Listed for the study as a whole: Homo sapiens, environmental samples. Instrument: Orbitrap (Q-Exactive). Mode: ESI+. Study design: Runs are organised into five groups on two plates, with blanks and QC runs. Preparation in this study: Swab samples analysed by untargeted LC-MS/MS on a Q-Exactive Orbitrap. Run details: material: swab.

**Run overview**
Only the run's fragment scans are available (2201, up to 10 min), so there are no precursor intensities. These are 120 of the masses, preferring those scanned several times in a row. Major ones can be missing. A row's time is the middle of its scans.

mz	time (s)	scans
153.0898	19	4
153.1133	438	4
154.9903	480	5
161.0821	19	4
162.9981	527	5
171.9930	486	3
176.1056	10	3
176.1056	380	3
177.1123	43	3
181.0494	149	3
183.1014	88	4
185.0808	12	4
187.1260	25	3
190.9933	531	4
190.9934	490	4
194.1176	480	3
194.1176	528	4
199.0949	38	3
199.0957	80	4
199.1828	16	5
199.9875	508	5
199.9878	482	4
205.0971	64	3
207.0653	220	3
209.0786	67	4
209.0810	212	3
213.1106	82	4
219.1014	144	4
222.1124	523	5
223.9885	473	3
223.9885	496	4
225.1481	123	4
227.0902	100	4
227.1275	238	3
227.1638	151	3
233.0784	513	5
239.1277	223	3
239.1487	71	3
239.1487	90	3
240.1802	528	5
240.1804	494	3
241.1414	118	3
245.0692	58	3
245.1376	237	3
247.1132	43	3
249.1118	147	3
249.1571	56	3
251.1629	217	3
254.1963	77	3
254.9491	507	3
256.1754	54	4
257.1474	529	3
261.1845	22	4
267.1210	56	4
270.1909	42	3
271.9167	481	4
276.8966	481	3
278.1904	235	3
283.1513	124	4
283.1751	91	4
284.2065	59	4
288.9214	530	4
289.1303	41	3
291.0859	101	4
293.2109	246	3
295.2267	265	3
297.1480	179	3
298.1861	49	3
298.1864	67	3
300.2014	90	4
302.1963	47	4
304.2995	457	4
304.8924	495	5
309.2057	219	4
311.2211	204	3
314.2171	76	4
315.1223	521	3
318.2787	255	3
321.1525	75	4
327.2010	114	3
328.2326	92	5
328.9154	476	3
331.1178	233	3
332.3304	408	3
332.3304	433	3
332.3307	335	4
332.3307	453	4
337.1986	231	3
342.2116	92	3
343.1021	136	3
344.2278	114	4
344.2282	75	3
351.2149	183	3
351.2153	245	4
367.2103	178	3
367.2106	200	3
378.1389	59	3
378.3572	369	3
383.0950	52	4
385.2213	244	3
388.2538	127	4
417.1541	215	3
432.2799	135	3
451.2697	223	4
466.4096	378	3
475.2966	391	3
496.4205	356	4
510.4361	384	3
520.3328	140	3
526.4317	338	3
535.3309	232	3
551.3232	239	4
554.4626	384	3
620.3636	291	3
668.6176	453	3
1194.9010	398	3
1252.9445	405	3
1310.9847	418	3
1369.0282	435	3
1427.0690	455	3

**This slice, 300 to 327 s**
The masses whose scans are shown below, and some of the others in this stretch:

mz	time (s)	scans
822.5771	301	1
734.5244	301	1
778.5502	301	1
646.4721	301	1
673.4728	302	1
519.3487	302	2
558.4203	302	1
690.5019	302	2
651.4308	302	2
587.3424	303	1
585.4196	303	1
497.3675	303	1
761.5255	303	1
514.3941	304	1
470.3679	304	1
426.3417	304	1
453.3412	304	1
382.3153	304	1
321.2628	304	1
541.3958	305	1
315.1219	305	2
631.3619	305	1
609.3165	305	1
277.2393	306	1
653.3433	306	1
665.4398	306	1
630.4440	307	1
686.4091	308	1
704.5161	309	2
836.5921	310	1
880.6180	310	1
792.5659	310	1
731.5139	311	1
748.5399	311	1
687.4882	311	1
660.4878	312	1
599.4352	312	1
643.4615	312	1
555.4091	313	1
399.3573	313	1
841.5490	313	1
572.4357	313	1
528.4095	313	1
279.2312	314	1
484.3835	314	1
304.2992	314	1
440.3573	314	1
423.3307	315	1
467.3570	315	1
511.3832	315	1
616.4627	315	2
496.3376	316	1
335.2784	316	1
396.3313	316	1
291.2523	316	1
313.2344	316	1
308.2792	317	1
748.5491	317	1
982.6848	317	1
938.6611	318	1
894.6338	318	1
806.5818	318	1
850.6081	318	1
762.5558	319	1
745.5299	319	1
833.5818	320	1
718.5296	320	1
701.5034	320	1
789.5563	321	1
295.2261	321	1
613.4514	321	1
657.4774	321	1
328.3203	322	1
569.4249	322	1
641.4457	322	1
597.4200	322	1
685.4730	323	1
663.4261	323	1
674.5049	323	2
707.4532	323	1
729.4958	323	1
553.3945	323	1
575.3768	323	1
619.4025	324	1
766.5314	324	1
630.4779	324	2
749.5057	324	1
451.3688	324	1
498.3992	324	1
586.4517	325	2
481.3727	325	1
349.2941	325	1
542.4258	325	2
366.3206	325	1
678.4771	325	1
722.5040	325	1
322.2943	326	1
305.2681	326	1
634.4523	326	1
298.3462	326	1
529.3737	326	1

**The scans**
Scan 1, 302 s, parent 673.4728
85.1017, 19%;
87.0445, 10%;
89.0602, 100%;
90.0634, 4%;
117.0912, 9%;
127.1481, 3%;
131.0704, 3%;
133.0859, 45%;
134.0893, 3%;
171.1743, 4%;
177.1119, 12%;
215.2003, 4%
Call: Assigned product ions: 89.0602 C4H9O2+, 85.1017 C6H13+. Tentatively CCCCCCCCCOCCOCCOCCOCCOCCOCCOCCOCCOCCOCCOCCOCCO or a related isomer (C33H68O13, [M+H]+).
Chance of each structure for C33H68O13 [M+H]+: CCCCCCCCCOCCOCCOCCOCCOCCOCCOCCOCCOCCOCCOCCOCCO 41% | something else 59%

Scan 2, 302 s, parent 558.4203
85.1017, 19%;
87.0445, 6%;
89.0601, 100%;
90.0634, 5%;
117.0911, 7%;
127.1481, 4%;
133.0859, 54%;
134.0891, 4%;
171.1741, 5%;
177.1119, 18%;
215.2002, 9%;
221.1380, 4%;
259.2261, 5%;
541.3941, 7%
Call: Tentatively CCCCCCCCCOCCOCCOCCOCCOCCOCCOCCOCCOCCO (C27H56O10, [M+NH4]+).
Chance of each structure for C27H56O10 [M+NH4]+: CCCCCCCCCOCCOCCOCCOCCOCCOCCOCCOCCOCCO 70% | something else 30%

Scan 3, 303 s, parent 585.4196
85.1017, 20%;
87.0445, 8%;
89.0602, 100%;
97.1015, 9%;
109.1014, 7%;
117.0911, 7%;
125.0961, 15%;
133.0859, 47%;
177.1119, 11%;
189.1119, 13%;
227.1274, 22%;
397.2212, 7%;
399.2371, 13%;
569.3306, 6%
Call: Assigned product ions: 227.1274 C12H19O4+, 89.0602 C4H9O2+. Ion C29H61O11+, likely [M+H]+ of C29H60O11; structure open.
Chance of each structure for C29H60O11 [M+H]+: CCCCCCCCCOCCOCCOCCOCCOCCOCCOCCOCCOCCOCCO 34% | something else 66%

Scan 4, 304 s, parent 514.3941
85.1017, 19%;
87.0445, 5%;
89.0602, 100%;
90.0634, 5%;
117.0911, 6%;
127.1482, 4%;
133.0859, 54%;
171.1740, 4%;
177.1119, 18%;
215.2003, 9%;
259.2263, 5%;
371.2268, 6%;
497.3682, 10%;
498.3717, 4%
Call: Losses from the precursor: NH3 to 497.3682. Fragments: 89.0602 C4H9O2+, 85.1017 C6H13+. Tentatively CCCCCCCCCOCCOCCOCCOCCOCCOCCOCCOCCO (C25H52O9, [M+NH4]+). Class: Organooxygen compounds.
Chance of each structure for C25H52O9 [M+NH4]+: CCCCCCCCCOCCOCCOCCOCCOCCOCCOCCOCCO 65% | something else 35%

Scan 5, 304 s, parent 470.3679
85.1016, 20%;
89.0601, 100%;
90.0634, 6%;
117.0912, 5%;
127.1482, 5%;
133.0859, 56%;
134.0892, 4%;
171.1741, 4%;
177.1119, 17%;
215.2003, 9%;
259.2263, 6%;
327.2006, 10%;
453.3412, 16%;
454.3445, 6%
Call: Losses from the precursor: NH3 to 453.3412. Assigned ions: 89.0601 C4H9O2+, 85.1016 C6H13+. Tentatively CCCCCCCCCOCCOCCOCCOCCOCCOCCOCCO (C23H48O8, [M+NH4]+).
Chance of each structure for C23H48O8 [M+NH4]+: CCCCCCCCCOCCOCCOCCOCCOCCOCCOCCO 62% | something else 38%

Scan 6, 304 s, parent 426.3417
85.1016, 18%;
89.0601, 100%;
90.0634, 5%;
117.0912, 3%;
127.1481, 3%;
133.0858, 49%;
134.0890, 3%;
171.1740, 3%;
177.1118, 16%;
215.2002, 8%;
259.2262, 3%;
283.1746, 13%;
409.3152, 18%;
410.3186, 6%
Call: Losses from the precursor: NH3 to 409.3152. Fragments: 409.3152 C21H45O7+, 283.1746 C12H27O7+, 215.2002 C13H27O2+, 177.1118 C8H17O4+, 89.0601 C4H9O2+, 85.1016 C6H13+. Tentatively CCCCCCCCCOCCOCCOCCOCCOCCOCCO (C21H44O7, [M+NH4]+). Class: Organooxygen compounds.
Chance of each structure for C21H44O7 [M+NH4]+: CCCCCCCCCOCCOCCOCCOCCOCCOCCO 66% | something else 34%

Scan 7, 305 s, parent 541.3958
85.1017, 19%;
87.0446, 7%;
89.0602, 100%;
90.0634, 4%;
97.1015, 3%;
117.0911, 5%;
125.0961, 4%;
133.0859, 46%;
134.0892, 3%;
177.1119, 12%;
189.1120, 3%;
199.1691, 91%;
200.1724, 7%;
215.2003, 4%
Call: Comes out with scan 2, and the two masses fit one molecule, C27H56O10, as [M+NH4]+ there and [M+H]+ here. From this scan alone: By mass alone: 117.0911 C6H13O2+, 89.0602 C4H9O2+, 87.0446 C4H7O2+, 85.1017 C6H13+. Tentative formulas, best first: C27H57O10+ 0.24; C28H53N4O6+ 0.16.

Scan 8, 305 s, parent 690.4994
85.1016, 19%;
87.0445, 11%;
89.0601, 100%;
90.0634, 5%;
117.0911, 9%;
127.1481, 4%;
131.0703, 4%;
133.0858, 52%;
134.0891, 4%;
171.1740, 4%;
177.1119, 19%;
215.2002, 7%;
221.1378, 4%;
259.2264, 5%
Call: Comes out with scan 1, and the two masses fit one molecule, C33H68O13, as [M+H]+ there and [M+NH4]+ here. Tentatively CCCCCCCCCOCCOCCOCCOCCOCCOCCOCCOCCOCCOCCOCCOCCO (C33H68O13, [M+NH4]+).
Chance of each structure for C33H68O13 [M+NH4]+: CCCCCCCCCOCCOCCOCCOCCOCCOCCOCCOCCOCCOCCOCCOCCO 52% | something else 48%

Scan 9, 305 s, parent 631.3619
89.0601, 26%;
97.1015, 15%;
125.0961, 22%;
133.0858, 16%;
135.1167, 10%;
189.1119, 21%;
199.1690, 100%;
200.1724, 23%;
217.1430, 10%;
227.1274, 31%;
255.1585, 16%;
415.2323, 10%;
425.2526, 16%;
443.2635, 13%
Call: By mass alone: 135.1167 C10H15+, 97.1015 C7H13+, 89.0601 C4H9O2+. Tentative formulas, best first: C32H56O10P+ 0.21.

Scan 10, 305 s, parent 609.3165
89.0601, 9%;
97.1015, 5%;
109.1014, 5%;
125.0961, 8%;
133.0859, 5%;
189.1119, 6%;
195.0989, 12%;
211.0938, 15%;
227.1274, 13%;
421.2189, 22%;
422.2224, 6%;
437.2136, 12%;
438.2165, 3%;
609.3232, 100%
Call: By mass alone: 109.1014 C8H13+, 97.1015 C7H13+, 89.0601 C4H9O2+.

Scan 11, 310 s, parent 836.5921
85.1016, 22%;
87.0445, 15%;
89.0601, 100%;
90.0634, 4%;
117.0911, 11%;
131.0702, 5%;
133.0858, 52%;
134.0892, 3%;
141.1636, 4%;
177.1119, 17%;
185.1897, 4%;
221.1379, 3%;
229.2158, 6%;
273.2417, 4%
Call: Peaks explained: 177.1119 C8H17O4+, 89.0601 C4H9O2+, 85.1016 C6H13+. Ion C40H86NO16+, likely [M+NH4]+ of C40H82O16; structure open. Class: Organooxygen compounds.
Chance of each structure for C40H82O16 [M+NH4]+: CCCCCCCCCCOCCOCCOCCOCCOCCOCCOCCOCCOCCOCCOCCOCCOCCOCCOCCO 43% | something else 57%

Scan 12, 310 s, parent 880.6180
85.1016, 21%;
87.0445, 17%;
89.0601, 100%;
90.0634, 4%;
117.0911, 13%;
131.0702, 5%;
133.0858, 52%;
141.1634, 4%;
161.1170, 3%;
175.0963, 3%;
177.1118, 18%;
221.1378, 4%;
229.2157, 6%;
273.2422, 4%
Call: Assigned ions: 177.1118 C8H17O4+, 89.0601 C4H9O2+, 85.1016 C6H13+. Ion C42H90NO17+, likely [M+NH4]+ of C42H86O17; structure open. Class: Organooxygen compounds.

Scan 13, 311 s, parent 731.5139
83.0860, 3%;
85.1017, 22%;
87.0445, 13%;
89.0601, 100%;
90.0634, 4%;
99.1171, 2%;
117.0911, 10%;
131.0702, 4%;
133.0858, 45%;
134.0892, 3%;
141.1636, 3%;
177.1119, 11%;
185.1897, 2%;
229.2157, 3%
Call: Peaks explained: 89.0601 C4H9O2+, 85.1017 C6H13+. Ion formula C36H75O14+; adduct and structure open. Class: Organooxygen compounds.

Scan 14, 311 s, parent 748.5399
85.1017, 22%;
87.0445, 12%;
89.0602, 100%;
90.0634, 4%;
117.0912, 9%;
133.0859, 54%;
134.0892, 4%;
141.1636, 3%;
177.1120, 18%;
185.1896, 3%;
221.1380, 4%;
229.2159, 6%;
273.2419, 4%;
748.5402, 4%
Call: Fragments: 229.2159 C14H29O2+, 177.1120 C8H17O4+, 117.0912 C6H13O2+, 89.0602 C4H9O2+, 87.0445 C4H7O2+, 85.1017 C6H13+. Tentatively CCCCCCCCCCOCCOCCOCCOCCOCCOCCOCCOCCOCCOCCOCCOCCOCCO or a related isomer (C36H74O14, [M+NH4]+). Class: Organooxygen compounds.

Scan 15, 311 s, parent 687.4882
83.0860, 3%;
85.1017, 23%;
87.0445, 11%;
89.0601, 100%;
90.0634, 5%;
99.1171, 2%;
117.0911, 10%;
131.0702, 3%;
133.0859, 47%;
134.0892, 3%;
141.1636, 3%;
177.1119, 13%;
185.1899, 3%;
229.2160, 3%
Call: Fragment formulas: 89.0601 C4H9O2+, 85.1017 C6H13+. Ion formula C34H71O13+; adduct and structure open. Class: Organooxygen compounds.

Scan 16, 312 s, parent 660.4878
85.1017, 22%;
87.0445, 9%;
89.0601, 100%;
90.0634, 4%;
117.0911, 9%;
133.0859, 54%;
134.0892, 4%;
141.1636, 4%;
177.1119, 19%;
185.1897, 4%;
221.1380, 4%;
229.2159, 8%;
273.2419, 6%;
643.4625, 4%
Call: Fragments: 89.0601 C4H9O2+, 85.1017 C6H13+. Tentatively CCCCCCCCCCOCCOCCOCCOCCOCCOCCOCCOCCOCCOCCOCCO or a related isomer (C32H66O12, [M+NH4]+).

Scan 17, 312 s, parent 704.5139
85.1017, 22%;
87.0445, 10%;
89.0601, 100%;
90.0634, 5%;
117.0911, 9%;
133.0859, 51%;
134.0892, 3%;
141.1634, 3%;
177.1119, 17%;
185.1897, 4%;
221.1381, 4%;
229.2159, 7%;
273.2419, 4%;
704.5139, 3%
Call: Peaks explained: 229.2159 C14H29O2+, 177.1119 C8H17O4+, 117.0911 C6H13O2+, 89.0601 C4H9O2+, 87.0445 C4H7O2+, 85.1017 C6H13+. Tentatively CCCCCCCCCCOCCOCCOCCOCCOCCOCCOCCOCCOCCOCCOCCOCCO or a related isomer (C34H70O13, [M+NH4]+). Class: Organooxygen compounds.

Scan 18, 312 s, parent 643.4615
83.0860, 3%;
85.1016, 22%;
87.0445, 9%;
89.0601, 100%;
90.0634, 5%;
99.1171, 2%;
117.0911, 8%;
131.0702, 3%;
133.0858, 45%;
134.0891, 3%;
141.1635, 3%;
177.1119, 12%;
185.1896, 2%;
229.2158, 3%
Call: Appears at about the same time as scan 16, and together they fit one molecule, C32H66O12, as [M+NH4]+ there and [M+H]+ here. The ion is then C32H67O12+.

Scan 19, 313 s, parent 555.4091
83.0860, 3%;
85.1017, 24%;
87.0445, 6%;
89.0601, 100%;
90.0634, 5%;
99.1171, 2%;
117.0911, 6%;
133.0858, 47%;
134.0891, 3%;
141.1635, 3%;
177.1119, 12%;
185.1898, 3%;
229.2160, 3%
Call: Ion formula C28H59O10+; adduct and structure open.

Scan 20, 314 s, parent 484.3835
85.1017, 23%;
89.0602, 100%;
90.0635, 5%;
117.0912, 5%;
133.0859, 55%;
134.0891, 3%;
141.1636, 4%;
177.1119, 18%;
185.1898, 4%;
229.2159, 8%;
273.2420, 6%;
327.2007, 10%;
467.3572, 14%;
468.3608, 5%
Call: Losses from the precursor: NH3 to 467.3572. Fragments: 89.0602 C4H9O2+, 85.1017 C6H13+. Tentatively CCCCCCCCCCOCCOCCOCCOCCOCCOCCOCCO or a related isomer (C24H50O8, [M+NH4]+). Class: Organooxygen compounds.

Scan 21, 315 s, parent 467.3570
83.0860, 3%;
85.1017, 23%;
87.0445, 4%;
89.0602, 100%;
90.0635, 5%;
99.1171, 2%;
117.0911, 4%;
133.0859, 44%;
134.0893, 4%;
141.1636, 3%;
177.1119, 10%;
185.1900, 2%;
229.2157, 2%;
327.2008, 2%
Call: Elutes with scan 20, and together they fit one molecule, C24H50O8, as [M+NH4]+ there and [M+H]+ here. The ion is then C24H51O8+.

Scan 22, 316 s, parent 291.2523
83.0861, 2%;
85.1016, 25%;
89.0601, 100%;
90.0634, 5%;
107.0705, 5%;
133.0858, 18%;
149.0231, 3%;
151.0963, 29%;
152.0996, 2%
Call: Fragments: 151.0963 C6H15O4+, 107.0705 C4H11O3+, 85.1016 C6H13+. Ion formula C16H35O4+; adduct and structure open. Class: Organooxygen compounds.

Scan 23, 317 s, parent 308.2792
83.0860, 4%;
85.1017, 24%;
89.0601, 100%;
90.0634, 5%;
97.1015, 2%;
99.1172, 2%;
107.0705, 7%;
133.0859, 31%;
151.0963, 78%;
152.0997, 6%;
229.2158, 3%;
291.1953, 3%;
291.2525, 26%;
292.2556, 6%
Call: Losses from the precursor: NH3 to 291.2525. Fragments: 291.2525 C16H35O4+, 151.0963 C6H15O4+. Tentatively 2-[2-(2-decoxyethoxy)ethoxy]ethanol, CCCCCCCCCCOCCOCCOCCO or a related isomer (C16H34O4, [M+NH4]+). Class: Organooxygen compounds.

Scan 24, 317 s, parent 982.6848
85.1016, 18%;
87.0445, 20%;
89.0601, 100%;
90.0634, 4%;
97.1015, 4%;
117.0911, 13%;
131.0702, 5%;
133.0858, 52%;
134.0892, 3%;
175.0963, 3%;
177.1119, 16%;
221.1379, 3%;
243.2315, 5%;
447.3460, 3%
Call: Fragments: 89.0601 C4H9O2+, 87.0445 C4H7O2+, 85.1016 C6H13+. Ion C47H100NO19+, likely [M+NH4]+ of C47H96O19; structure open.
Chance of each structure for C47H96O19 [M+NH4]+: CCCCCCCCCCCOCCOCCOCCOCCOCCOCCOCCOCCOCCOCCOCCOCCOCCOCCOCCOCCOCCOCCO 44% | something else 56%

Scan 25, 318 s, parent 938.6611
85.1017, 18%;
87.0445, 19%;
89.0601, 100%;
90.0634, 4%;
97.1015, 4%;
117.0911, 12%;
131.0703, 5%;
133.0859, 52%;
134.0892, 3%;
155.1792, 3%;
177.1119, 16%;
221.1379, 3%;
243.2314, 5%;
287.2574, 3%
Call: Assigned product ions: 89.0601 C4H9O2+, 87.0445 C4H7O2+, 85.1017 C6H13+. Tentatively CCCCCCCCCCCOCCOCCOCCOCCOCCOCCOCCOCCOCCOCCOCCOCCOCCOCCOCCOCCOCCO or a related isomer (C45H92O18, [M+NH4]+). Class: Organooxygen compounds.

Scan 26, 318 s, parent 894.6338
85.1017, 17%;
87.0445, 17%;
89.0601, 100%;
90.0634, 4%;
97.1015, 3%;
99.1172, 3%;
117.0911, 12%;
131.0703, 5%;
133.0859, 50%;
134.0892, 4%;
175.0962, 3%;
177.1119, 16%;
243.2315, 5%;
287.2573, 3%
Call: Assigned ions: 243.2315 C15H31O2+, 177.1119 C8H17O4+, 117.0911 C6H13O2+, 89.0601 C4H9O2+, 87.0445 C4H7O2+, 85.1017 C6H13+. [M+NH4]+ of C43H88O17; probably CCCCCCCCCCCOCCOCCOCCOCCOCCOCCOCCOCCOCCOCCOCCOCCOCCOCCOCCOCCO or a near isomer. Class: Organooxygen compounds.

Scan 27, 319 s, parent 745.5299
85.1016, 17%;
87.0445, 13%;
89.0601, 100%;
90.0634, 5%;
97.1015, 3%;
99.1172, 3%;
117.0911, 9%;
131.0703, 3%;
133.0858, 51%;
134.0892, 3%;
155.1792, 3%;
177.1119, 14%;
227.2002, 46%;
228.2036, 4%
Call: Fragment formulas: 227.2002 C14H27O2+, 89.0601 C4H9O2+, 85.1016 C6H13+. Ion formula probably C37H77O14+. Class: Organooxygen compounds.

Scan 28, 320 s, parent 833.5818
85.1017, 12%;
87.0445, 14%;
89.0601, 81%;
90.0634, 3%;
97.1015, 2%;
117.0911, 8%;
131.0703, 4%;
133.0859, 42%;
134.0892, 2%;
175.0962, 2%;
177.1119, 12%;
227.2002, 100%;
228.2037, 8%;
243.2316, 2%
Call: Peaks explained: 227.2002 C14H27O2+, 89.0601 C4H9O2+. Tentatively CCCCCCCCCCCOCCOCCOCCOCCOCCOCCOCCOCCOCCOCCOCCOCCOCCOCCOCCO or a related isomer (C41H84O16, [M+H]+).
Chance of each structure for C41H84O16 [M+H]+: CCCCCCCCCCCOCCOCCOCCOCCOCCOCCOCCOCCOCCOCCOCCOCCOCCOCCOCCO 34% | something else 66%

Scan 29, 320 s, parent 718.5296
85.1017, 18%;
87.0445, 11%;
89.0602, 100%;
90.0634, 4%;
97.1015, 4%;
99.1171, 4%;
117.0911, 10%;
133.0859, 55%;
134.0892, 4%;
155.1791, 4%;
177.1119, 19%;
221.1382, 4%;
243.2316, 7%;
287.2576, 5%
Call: Peaks explained: 177.1119 C8H17O4+, 89.0602 C4H9O2+, 87.0445 C4H7O2+, 85.1017 C6H13+. Ion C35H76NO13+, likely [M+NH4]+ of C35H72O13; structure open. Class: Organooxygen compounds.
Chance of each structure for C35H72O13 [M+NH4]+: CCCCCCCCCCCOCCOCCOCCOCCOCCOCCOCCOCCOCCOCCOCCOCCO 48% | something else 52%

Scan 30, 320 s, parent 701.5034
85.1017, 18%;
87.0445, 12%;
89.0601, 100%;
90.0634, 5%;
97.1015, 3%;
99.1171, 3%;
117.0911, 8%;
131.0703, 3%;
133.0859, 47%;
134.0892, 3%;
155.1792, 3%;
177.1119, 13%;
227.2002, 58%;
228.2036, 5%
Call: Elutes with scan 29, and the two masses fit one molecule, C35H72O13, as [M+NH4]+ there and [M+H]+ here. The ion is then C35H73O13+.

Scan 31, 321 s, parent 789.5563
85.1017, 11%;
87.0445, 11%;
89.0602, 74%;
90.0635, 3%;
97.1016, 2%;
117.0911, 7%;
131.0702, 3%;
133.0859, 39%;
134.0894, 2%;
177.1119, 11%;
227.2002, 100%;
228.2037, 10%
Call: Peaks explained: 227.2002 C14H27O2+, 177.1119 C8H17O4+, 117.0911 C6H13O2+, 89.0602 C4H9O2+, 87.0445 C4H7O2+, 85.1017 C6H13+. Ion formula probably C39H81O15+. Class: Organooxygen compounds.
Chance of each structure for C39H80O15 [M+H]+: CCCCCCCCCCCOCCOCCOCCOCCOCCOCCOCCOCCOCCOCCOCCOCCOCCOCCO 41% | something else 59%

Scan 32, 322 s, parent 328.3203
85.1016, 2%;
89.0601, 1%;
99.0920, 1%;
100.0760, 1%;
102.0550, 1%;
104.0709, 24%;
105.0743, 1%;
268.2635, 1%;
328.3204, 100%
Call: Assigned ions: 104.0709 C4H10NO2+, 85.1016 C6H13+. Ion formula C20H42NO2+; adduct and structure open.
Chance of each structure for C20H41NO2 [M+H]+: carboxymethyl-hexadecyl-dimethylazanium, CCCCCCCCCCCCCCCC[N+](C)(C)CC(=O)[O-] 43% | something else 57%

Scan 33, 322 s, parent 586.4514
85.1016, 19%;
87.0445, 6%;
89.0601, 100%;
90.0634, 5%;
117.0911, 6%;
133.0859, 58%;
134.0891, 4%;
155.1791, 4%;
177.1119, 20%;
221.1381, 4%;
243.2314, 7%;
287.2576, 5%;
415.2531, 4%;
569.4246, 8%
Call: Assigned ions: 177.1119 C8H17O4+, 89.0601 C4H9O2+. [M+NH4]+ of C29H60O10; probably CCCCCCCCCCCOCCOCCOCCOCCOCCOCCOCCOCCOCCO or a near isomer. Class: Organooxygen compounds.

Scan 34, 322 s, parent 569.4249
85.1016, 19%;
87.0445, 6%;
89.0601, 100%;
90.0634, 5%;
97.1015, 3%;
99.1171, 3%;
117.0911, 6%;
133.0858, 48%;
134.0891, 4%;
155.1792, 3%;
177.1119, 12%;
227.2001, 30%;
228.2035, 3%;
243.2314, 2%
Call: Comes out with scan 33, and together they fit one molecule, C29H60O10, as [M+NH4]+ there and [M+H]+ here. The ion is then C29H61O10+.

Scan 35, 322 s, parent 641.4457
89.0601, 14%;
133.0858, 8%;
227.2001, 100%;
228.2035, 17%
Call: Assigned ions: 227.2001 C14H27O2+, 89.0601 C4H9O2+. [M+H]+ of C32H64O12; probably CCCCCCCCCCCC(=O)OCCOCCOCCOCCOCCOCCOCCOCCOCCOCCO or a near isomer. Class: Fatty Acyls.

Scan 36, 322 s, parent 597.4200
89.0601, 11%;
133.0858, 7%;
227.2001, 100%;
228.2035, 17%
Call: Assigned product ions: 227.2001 C14H27O2+, 89.0601 C4H9O2+. [M+H]+ of C30H60O11; probably CCCCCCCCCCCC(=O)OCCOCCOCCOCCOCCOCCOCCOCCOCCO or a near isomer.

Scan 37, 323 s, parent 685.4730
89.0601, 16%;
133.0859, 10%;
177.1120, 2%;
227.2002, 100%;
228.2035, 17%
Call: Assigned ions: 227.2002 C14H27O2+, 89.0601 C4H9O2+. [M+H]+ of C34H68O13; probably CCCCCCCCCCCC(=O)OCCOCCOCCOCCOCCOCCOCCOCCOCCOCCOCCO or a near isomer. Class: Fatty Acyls.

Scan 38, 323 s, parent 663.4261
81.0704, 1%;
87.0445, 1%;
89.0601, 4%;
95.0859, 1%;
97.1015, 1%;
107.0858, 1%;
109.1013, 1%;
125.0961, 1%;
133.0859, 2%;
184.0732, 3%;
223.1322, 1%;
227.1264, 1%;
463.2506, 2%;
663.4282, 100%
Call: Appears at about the same time as scan 35, and together they fit one molecule, C32H64O12, as [M+H]+ there and [M+Na]+ here. From this scan alone: By mass alone: 109.1013 C8H13+, 107.0858 C8H11+, 95.0859 C7H11+, 89.0601 C4H9O2+, 87.0445 C4H7O2+.

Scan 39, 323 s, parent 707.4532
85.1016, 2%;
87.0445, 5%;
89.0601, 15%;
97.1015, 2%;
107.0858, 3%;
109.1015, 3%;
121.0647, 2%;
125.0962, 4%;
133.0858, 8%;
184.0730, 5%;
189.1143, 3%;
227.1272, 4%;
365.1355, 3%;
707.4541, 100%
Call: Elutes with scan 37, and together they fit one molecule, C34H68O13, as [M+H]+ there and [M+Na]+ here. From this scan alone: By mass alone: 125.0962 C8H13O+, 109.1015 C8H13+, 107.0858 C8H11+, 89.0601 C4H9O2+, 87.0445 C4H7O2+.

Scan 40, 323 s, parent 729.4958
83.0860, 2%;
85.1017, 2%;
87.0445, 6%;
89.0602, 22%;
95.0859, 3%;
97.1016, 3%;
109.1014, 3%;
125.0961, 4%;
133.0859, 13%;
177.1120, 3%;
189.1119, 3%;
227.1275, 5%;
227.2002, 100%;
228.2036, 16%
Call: Peaks explained: 227.2002 C14H27O2+, 89.0602 C4H9O2+, 87.0445 C4H7O2+. [M+H]+ of C36H72O14; probably CCCCCCCCCCCC(=O)OCCOCCOCCOCCOCCOCCOCCOCCOCCOCCOCCOCCO or a near isomer. Class: Fatty Acyls.

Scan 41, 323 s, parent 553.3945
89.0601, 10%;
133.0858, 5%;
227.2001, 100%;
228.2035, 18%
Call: Assigned product ions: 227.2001 C14H27O2+, 89.0601 C4H9O2+. Ion formula C28H57O10+; adduct and structure open.

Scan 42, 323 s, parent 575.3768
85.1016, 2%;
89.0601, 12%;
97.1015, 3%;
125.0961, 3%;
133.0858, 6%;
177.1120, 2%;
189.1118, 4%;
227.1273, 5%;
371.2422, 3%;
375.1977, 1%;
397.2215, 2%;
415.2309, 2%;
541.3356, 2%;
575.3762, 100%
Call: Ion C28H56NaO10+, likely [M+Na]+ of C28H56O10; structure open. Another ion of the same compound would help confirm this.

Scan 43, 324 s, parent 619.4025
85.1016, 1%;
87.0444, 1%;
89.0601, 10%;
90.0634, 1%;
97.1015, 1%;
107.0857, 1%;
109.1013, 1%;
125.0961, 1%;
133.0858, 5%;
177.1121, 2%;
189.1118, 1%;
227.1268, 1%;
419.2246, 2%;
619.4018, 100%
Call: Elutes with scan 36, and the two masses fit one molecule, C30H60O11, as [M+H]+ there and [M+Na]+ here. So this ion is probably C30H60NaO11+.

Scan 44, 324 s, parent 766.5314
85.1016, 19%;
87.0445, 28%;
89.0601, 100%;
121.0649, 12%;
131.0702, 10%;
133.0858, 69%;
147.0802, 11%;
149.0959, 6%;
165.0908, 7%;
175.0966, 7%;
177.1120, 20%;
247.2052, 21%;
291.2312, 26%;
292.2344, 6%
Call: Assigned ions: 291.2312 C19H31O2+, 89.0601 C4H9O2+, 87.0445 C4H7O2+. Tentatively CCCCCCCCCc1ccc(OCCOCCOCCOCCOCCOCCOCCOCCOCCOCCOCCOCCO)cc1 or a related isomer (C39H72O13, [M+NH4]+).
Chance of each structure for C39H72O13 [M+NH4]+: CCCCCCCCCc1ccc(OCCOCCOCCOCCOCCOCCOCCOCCOCCOCCOCCOCCO)cc1 33% | CCCCCCC(C)(C)c1ccc(OCCOCCOCCOCCOCCOCCOCCOCCOCCOCCOCCOCCO)cc1 4% | something else 63%

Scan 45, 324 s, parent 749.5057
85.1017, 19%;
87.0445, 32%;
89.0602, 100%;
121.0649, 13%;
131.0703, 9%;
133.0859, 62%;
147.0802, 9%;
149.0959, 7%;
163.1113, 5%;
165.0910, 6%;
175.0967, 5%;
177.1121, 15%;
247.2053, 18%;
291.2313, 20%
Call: Elutes with scan 44, and the two masses fit one molecule, C39H72O13, as [M+NH4]+ there and [M+H]+ here. Tentatively CCCCCCCCCc1ccc(OCCOCCOCCOCCOCCOCCOCCOCCOCCOCCOCCOCCO)cc1 or a related isomer (C39H72O13, [M+H]+).
Chance of each structure for C39H72O13 [M+H]+: CCCCCCCCCc1ccc(OCCOCCOCCOCCOCCOCCOCCOCCOCCOCCOCCOCCO)cc1 38% | something else 62%

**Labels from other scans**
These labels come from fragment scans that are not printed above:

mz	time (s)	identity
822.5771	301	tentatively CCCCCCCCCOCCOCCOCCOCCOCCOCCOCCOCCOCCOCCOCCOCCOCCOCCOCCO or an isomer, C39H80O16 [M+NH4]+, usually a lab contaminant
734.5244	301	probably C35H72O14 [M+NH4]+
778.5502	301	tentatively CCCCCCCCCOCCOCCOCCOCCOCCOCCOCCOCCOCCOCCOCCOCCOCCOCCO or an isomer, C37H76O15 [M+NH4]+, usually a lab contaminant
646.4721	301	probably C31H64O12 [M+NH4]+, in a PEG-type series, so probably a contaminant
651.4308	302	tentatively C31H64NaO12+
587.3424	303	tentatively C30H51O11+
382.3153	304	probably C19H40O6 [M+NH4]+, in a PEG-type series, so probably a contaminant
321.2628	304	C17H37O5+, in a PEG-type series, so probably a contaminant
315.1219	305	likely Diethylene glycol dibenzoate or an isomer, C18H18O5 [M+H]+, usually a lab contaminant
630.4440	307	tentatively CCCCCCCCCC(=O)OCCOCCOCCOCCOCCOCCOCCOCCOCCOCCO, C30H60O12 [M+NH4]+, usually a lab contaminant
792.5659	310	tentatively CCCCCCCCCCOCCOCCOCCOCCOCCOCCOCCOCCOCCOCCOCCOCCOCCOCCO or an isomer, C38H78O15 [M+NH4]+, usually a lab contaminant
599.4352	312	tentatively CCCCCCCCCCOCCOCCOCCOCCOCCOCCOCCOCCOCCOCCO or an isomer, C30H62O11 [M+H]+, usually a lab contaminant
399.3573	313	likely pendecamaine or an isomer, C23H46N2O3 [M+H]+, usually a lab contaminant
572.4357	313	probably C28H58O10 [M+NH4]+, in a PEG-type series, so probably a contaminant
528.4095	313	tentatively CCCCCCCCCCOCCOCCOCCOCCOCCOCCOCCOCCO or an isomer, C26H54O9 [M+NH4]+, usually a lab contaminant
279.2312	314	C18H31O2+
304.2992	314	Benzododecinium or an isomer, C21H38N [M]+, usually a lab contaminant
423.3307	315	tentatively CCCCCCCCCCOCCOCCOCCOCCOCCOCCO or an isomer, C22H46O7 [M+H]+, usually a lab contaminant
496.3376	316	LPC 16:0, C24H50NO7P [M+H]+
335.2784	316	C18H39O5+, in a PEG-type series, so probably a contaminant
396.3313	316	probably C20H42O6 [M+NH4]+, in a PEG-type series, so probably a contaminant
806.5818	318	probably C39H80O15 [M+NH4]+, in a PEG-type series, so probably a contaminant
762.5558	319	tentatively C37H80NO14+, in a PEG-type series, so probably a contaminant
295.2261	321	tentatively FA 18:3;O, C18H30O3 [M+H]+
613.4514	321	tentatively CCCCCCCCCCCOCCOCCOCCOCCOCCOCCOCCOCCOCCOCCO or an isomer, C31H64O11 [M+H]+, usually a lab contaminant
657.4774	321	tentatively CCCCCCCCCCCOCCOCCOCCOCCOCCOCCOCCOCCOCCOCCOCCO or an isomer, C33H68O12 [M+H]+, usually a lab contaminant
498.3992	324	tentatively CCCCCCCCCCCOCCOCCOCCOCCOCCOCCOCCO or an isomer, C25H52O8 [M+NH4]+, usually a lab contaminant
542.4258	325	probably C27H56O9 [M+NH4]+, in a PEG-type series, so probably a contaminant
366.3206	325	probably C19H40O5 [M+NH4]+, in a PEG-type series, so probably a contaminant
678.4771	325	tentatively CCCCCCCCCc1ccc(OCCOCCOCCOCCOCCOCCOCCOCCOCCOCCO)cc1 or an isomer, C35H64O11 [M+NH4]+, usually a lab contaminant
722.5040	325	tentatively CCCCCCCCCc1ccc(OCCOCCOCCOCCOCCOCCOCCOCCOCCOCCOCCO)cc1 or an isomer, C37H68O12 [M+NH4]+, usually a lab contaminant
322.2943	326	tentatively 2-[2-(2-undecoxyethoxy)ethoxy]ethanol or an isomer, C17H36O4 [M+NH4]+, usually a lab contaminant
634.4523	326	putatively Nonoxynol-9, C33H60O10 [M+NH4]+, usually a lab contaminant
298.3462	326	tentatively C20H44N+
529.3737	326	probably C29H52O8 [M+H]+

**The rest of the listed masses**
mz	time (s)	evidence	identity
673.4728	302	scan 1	tentatively CCCCCCCCCOCCOCCOCCOCCOCCOCCOCCOCCOCCOCCOCCOCCO or an isomer, C33H68O13 [M+H]+, usually a lab contaminant
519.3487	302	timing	probably [M+Na]+ of the molecule that gives 514.3941 (tentatively CCCCCCCCCOCCOCCOCCOCCOCCOCCOCCOCCO), usually a lab contaminant
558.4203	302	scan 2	tentatively CCCCCCCCCOCCOCCOCCOCCOCCOCCOCCOCCOCCO, C27H56O10 [M+NH4]+, usually a lab contaminant
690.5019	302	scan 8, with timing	probably [M+NH4]+ of the molecule that gives 673.4728 (C33H68O13), usually a lab contaminant
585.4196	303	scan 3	probably C29H60O11 [M+H]+
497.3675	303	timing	probably [M+H]+ of the molecule that gives 514.3941 (tentatively CCCCCCCCCOCCOCCOCCOCCOCCOCCOCCOCCO), usually a lab contaminant
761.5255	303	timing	probably [M+H]+ of the molecule that gives 778.5502 (C37H76O15), usually a lab contaminant
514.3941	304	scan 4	tentatively CCCCCCCCCOCCOCCOCCOCCOCCOCCOCCOCCO, C25H52O9 [M+NH4]+, usually a lab contaminant
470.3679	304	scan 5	tentatively CCCCCCCCCOCCOCCOCCOCCOCCOCCOCCO, C23H48O8 [M+NH4]+, usually a lab contaminant
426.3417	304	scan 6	tentatively CCCCCCCCCOCCOCCOCCOCCOCCOCCO, C21H44O7 [M+NH4]+, usually a lab contaminant
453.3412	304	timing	probably [M+H]+ of the molecule that gives 470.3679 (tentatively CCCCCCCCCOCCOCCOCCOCCOCCOCCOCCO), usually a lab contaminant
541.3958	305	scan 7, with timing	probably [M+H]+ of the molecule that gives 558.4203 (tentatively CCCCCCCCCOCCOCCOCCOCCOCCOCCOCCOCCOCCO), usually a lab contaminant
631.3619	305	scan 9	unassigned
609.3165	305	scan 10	unassigned
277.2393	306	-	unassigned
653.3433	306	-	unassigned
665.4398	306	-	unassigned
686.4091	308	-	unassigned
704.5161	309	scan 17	tentatively CCCCCCCCCCOCCOCCOCCOCCOCCOCCOCCOCCOCCOCCOCCOCCO or an isomer, C34H70O13 [M+NH4]+, usually a lab contaminant
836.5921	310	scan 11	probably C40H82O16 [M+NH4]+, in a PEG-type series, so probably a contaminant
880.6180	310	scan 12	probably C42H86O17 [M+NH4]+, in a PEG-type series, so probably a contaminant
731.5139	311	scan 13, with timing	probably [M+H]+ of the molecule that gives 748.5399 (C36H74O14), usually a lab contaminant
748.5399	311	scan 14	tentatively CCCCCCCCCCOCCOCCOCCOCCOCCOCCOCCOCCOCCOCCOCCOCCOCCO or an isomer, C36H74O14 [M+NH4]+, usually a lab contaminant
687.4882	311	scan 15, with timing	probably [M+H]+ of the molecule that gives 704.5161 (C34H70O13), usually a lab contaminant
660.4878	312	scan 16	tentatively CCCCCCCCCCOCCOCCOCCOCCOCCOCCOCCOCCOCCOCCOCCO or an isomer, C32H66O12 [M+NH4]+, usually a lab contaminant
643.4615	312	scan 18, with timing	probably [M+H]+ of the molecule that gives 660.4878 (tentatively CCCCCCCCCCOCCOCCOCCOCCOCCOCCOCCOCCOCCOCCOCCO or an isomer), usually a lab contaminant
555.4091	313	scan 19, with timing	probably [M+H]+ of the molecule that gives 572.4357 (C28H58O10), in a PEG-type series, so probably a contaminant
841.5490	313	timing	probably [M+Na]+ of the molecule that gives 836.5921 (C40H82O16), in a PEG-type series, so probably a contaminant
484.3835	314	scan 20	tentatively CCCCCCCCCCOCCOCCOCCOCCOCCOCCOCCO or an isomer, C24H50O8 [M+NH4]+, usually a lab contaminant
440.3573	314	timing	probably [M+NH4]+ of the molecule that gives 423.3307 (tentatively CCCCCCCCCCOCCOCCOCCOCCOCCOCCO or an isomer), usually a lab contaminant
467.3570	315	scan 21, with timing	probably [M+H]+ of the molecule that gives 484.3835 (tentatively CCCCCCCCCCOCCOCCOCCOCCOCCOCCOCCO or an isomer), usually a lab contaminant
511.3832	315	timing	probably [M+H]+ of the molecule that gives 528.4095 (tentatively CCCCCCCCCCOCCOCCOCCOCCOCCOCCOCCOCCO or an isomer), usually a lab contaminant
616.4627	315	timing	probably [M+NH4]+ of the molecule that gives 599.4352 (tentatively CCCCCCCCCCOCCOCCOCCOCCOCCOCCOCCOCCOCCOCCO or an isomer), usually a lab contaminant
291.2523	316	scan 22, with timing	probably [M+H]+ of the molecule that gives 308.2792 (tentatively 2-[2-(2-decoxyethoxy)ethoxy]ethanol or an isomer), usually a lab contaminant
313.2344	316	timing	probably [M+Na]+ of the molecule that gives 308.2792 (tentatively 2-[2-(2-decoxyethoxy)ethoxy]ethanol or an isomer), usually a lab contaminant
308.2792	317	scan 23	tentatively 2-[2-(2-decoxyethoxy)ethoxy]ethanol or an isomer, C16H34O4 [M+NH4]+, usually a lab contaminant
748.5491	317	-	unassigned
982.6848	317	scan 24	probably C47H96O19 [M+NH4]+, in a PEG-type series, so probably a contaminant
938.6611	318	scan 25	tentatively CCCCCCCCCCCOCCOCCOCCOCCOCCOCCOCCOCCOCCOCCOCCOCCOCCOCCOCCOCCOCCO or an isomer, C45H92O18 [M+NH4]+, usually a lab contaminant
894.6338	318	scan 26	likely CCCCCCCCCCCOCCOCCOCCOCCOCCOCCOCCOCCOCCOCCOCCOCCOCCOCCOCCOCCO or an isomer, C43H88O17 [M+NH4]+, usually a lab contaminant
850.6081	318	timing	probably [M+NH4]+ of the molecule that gives 833.5818 (C41H84O16), usually a lab contaminant
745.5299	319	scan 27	tentatively C37H77O14+, in a PEG-type series, so probably a contaminant
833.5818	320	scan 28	tentatively CCCCCCCCCCCOCCOCCOCCOCCOCCOCCOCCOCCOCCOCCOCCOCCOCCOCCOCCO or an isomer, C41H84O16 [M+H]+, usually a lab contaminant
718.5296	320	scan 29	probably C35H72O13 [M+NH4]+, in a PEG-type series, so probably a contaminant
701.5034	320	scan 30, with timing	probably [M+H]+ of the molecule that gives 718.5296 (C35H72O13), in a PEG-type series, so probably a contaminant
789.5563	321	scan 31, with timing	probably [M+H]+ of the molecule that gives 806.5818 (C39H80O15), in a PEG-type series, so probably a contaminant
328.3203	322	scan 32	C20H42NO2+
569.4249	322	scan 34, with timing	probably [M+H]+ of the molecule that gives 586.4517 (likely CCCCCCCCCCCOCCOCCOCCOCCOCCOCCOCCOCCOCCO or an isomer), usually a lab contaminant
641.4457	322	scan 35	likely CCCCCCCCCCCC(=O)OCCOCCOCCOCCOCCOCCOCCOCCOCCOCCO or an isomer, C32H64O12 [M+H]+, usually a lab contaminant
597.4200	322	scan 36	likely CCCCCCCCCCCC(=O)OCCOCCOCCOCCOCCOCCOCCOCCOCCO or an isomer, C30H60O11 [M+H]+, usually a lab contaminant
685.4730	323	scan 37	likely CCCCCCCCCCCC(=O)OCCOCCOCCOCCOCCOCCOCCOCCOCCOCCOCCO or an isomer, C34H68O13 [M+H]+, usually a lab contaminant
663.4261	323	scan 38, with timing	probably [M+Na]+ of the molecule that gives 641.4457 (C32H64O12), usually a lab contaminant
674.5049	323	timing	probably [M+NH4]+ of the molecule that gives 657.4774 (C33H68O12), usually a lab contaminant
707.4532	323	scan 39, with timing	probably [M+Na]+ of the molecule that gives 685.4730 (C34H68O13), usually a lab contaminant
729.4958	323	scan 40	likely CCCCCCCCCCCC(=O)OCCOCCOCCOCCOCCOCCOCCOCCOCCOCCOCCOCCO or an isomer, C36H72O14 [M+H]+, usually a lab contaminant
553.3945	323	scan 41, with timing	probably [M+H]+ of the molecule that gives 575.3768 (C28H56O10)
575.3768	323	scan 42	probably C28H56O10 [M+Na]+
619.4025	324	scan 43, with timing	probably [M+Na]+ of the molecule that gives 597.4200 (likely CCCCCCCCCCCC(=O)OCCOCCOCCOCCOCCOCCOCCOCCOCCO or an isomer), usually a lab contaminant
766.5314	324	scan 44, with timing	probably [M+NH4]+ of the molecule that gives 749.5057 (C39H72O13), usually a lab contaminant
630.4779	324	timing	probably [M+NH4]+ of the molecule that gives 613.4514 (tentatively CCCCCCCCCCCOCCOCCOCCOCCOCCOCCOCCOCCOCCOCCO or an isomer), usually a lab contaminant
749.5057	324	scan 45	tentatively CCCCCCCCCc1ccc(OCCOCCOCCOCCOCCOCCOCCOCCOCCOCCOCCOCCO)cc1 or an isomer, C39H72O13 [M+H]+, usually a lab contaminant
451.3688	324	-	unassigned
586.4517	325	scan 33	likely CCCCCCCCCCCOCCOCCOCCOCCOCCOCCOCCOCCOCCO or an isomer, C29H60O10 [M+NH4]+, usually a lab contaminant
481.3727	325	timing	probably [M+H]+ of the molecule that gives 498.3992 (tentatively CCCCCCCCCCCOCCOCCOCCOCCOCCOCCOCCO or an isomer), usually a lab contaminant
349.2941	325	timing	probably [M+H]+ of the molecule that gives 366.3206 (C19H40O5), in a PEG-type series, so probably a contaminant
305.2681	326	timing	probably [M+H]+ of the molecule that gives 322.2943 (tentatively 2-[2-(2-undecoxyethoxy)ethoxy]ethanol or an isomer), usually a lab contaminant

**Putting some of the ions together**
- At 301 s, 2 masses probably come from one molecule, tentatively CCCCCCCCCOCCOCCOCCOCCOCCOCCOCCOCCOCCOCCOCCOCCOCCOCCO or an isomer (C37H76O15), usually a lab contaminant: 778.5502 [M+NH4]+ and 761.5255 [M+H]+.
- At 302 s, 2 masses probably come from one molecule, tentatively CCCCCCCCCOCCOCCOCCOCCOCCOCCOCCOCCOCCOCCOCCOCCO or an isomer (C33H68O13), usually a lab contaminant: 673.4728 [M+H]+ and 690.5019 [M+NH4]+.
- At 302 s, 2 masses probably come from one molecule, tentatively CCCCCCCCCOCCOCCOCCOCCOCCOCCOCCOCCOCCO (C27H56O10), usually a lab contaminant: 558.4203 [M+NH4]+ and 541.3958 [M+H]+.
- At 304 s, 3 masses probably come from one molecule, tentatively CCCCCCCCCOCCOCCOCCOCCOCCOCCOCCOCCO (C25H52O9), usually a lab contaminant: 514.3941 [M+NH4]+, 497.3675 [M+H]+ and 519.3487 [M+Na]+.
- At 304 s, 2 masses probably come from one molecule, tentatively CCCCCCCCCOCCOCCOCCOCCOCCOCCOCCO (C23H48O8), usually a lab contaminant: 470.3679 [M+NH4]+ and 453.3412 [M+H]+.
- At 309 s, 2 masses probably come from one molecule, tentatively CCCCCCCCCCOCCOCCOCCOCCOCCOCCOCCOCCOCCOCCOCCOCCO or an isomer (C34H70O13), usually a lab contaminant: 704.5161 [M+NH4]+ and 687.4882 [M+H]+.
- At 310 s, 2 masses probably come from one molecule, C40H82O16, in a PEG-type series, so probably a contaminant: 836.5921 [M+NH4]+ and 841.5490 [M+Na]+.
- At 311 s, 2 masses probably come from one molecule, tentatively CCCCCCCCCCOCCOCCOCCOCCOCCOCCOCCOCCOCCOCCOCCOCCOCCO or an isomer (C36H74O14), usually a lab contaminant: 748.5399 [M+NH4]+ and 731.5139 [M+H]+.
- At 312 s, 2 masses probably come from one molecule, tentatively CCCCCCCCCCOCCOCCOCCOCCOCCOCCOCCOCCOCCOCCOCCO or an isomer (C32H66O12), usually a lab contaminant: 660.4878 [M+NH4]+ and 643.4615 [M+H]+.
- At 312 s, 2 masses probably come from one molecule, tentatively CCCCCCCCCCOCCOCCOCCOCCOCCOCCOCCOCCOCCOCCO or an isomer (C30H62O11), usually a lab contaminant: 599.4352 [M+H]+ and 616.4627 [M+NH4]+.
- At 313 s, 2 masses probably come from one molecule, C28H58O10, in a PEG-type series, so probably a contaminant: 572.4357 [M+NH4]+ and 555.4091 [M+H]+.
- At 313 s, 2 masses probably come from one molecule, tentatively CCCCCCCCCCOCCOCCOCCOCCOCCOCCOCCOCCO or an isomer (C26H54O9), usually a lab contaminant: 528.4095 [M+NH4]+ and 511.3832 [M+H]+.
- At 314 s, 2 masses probably come from one molecule, tentatively CCCCCCCCCCOCCOCCOCCOCCOCCOCCOCCO or an isomer (C24H50O8), usually a lab contaminant: 484.3835 [M+NH4]+ and 467.3570 [M+H]+.
- At 315 s, 2 masses probably come from one molecule, tentatively CCCCCCCCCCOCCOCCOCCOCCOCCOCCO or an isomer (C22H46O7), usually a lab contaminant: 423.3307 [M+H]+ and 440.3573 [M+NH4]+.
- At 317 s, 3 masses probably come from one molecule, tentatively 2-[2-(2-decoxyethoxy)ethoxy]ethanol or an isomer (C16H34O4), usually a lab contaminant: 308.2792 [M+NH4]+, 291.2523 [M+H]+ and 313.2344 [M+Na]+.
- At 318 s, 2 masses probably come from one molecule, C39H80O15, in a PEG-type series, so probably a contaminant: 806.5818 [M+NH4]+ and 789.5563 [M+H]+.
- At 320 s, 2 masses probably come from one molecule, tentatively CCCCCCCCCCCOCCOCCOCCOCCOCCOCCOCCOCCOCCOCCOCCOCCOCCOCCOCCO or an isomer (C41H84O16), usually a lab contaminant: 833.5818 [M+H]+ and 850.6081 [M+NH4]+.
- At 320 s, 2 masses probably come from one molecule, C35H72O13, in a PEG-type series, so probably a contaminant: 718.5296 [M+NH4]+ and 701.5034 [M+H]+.
- At 321 s, 2 masses probably come from one molecule, tentatively CCCCCCCCCCCOCCOCCOCCOCCOCCOCCOCCOCCOCCOCCO or an isomer (C31H64O11), usually a lab contaminant: 613.4514 [M+H]+ and 630.4779 [M+NH4]+.
- At 321 s, 2 masses probably come from one molecule, tentatively CCCCCCCCCCCOCCOCCOCCOCCOCCOCCOCCOCCOCCOCCOCCO or an isomer (C33H68O12), usually a lab contaminant: 657.4774 [M+H]+ and 674.5049 [M+NH4]+.
- At 322 s, 2 masses probably come from one molecule, likely CCCCCCCCCCCC(=O)OCCOCCOCCOCCOCCOCCOCCOCCOCCOCCO or an isomer (C32H64O12), usually a lab contaminant: 641.4457 [M+H]+ and 663.4261 [M+Na]+.
- At 322 s, 2 masses probably come from one molecule, likely CCCCCCCCCCCC(=O)OCCOCCOCCOCCOCCOCCOCCOCCOCCO or an isomer (C30H60O11), usually a lab contaminant: 597.4200 [M+H]+ and 619.4025 [M+Na]+.
- At 323 s, 2 masses probably come from one molecule, likely CCCCCCCCCCCC(=O)OCCOCCOCCOCCOCCOCCOCCOCCOCCOCCOCCO or an isomer (C34H68O13), usually a lab contaminant: 685.4730 [M+H]+ and 707.4532 [M+Na]+.
- At 323 s, 2 masses probably come from one molecule, C28H56O10: 575.3768 [M+Na]+ and 553.3945 [M+H]+.
- At 324 s, 2 masses probably come from one molecule, tentatively CCCCCCCCCc1ccc(OCCOCCOCCOCCOCCOCCOCCOCCOCCOCCOCCOCCO)cc1 or an isomer (C39H72O13), usually a lab contaminant: 749.5057 [M+H]+ and 766.5314 [M+NH4]+.
- At 324 s, 2 masses probably come from one molecule, tentatively CCCCCCCCCCCOCCOCCOCCOCCOCCOCCOCCO or an isomer (C25H52O8), usually a lab contaminant: 498.3992 [M+NH4]+ and 481.3727 [M+H]+.
- At 325 s, 2 masses probably come from one molecule, likely CCCCCCCCCCCOCCOCCOCCOCCOCCOCCOCCOCCOCCO or an isomer (C29H60O10), usually a lab contaminant: 586.4517 [M+NH4]+ and 569.4249 [M+H]+.
- At 325 s, 2 masses probably come from one molecule, C19H40O5, in a PEG-type series, so probably a contaminant: 366.3206 [M+NH4]+ and 349.2941 [M+H]+.
- At 326 s, 2 masses probably come from one molecule, tentatively 2-[2-(2-undecoxyethoxy)ethoxy]ethanol or an isomer (C17H36O4), usually a lab contaminant: 322.2943 [M+NH4]+ and 305.2681 [M+H]+.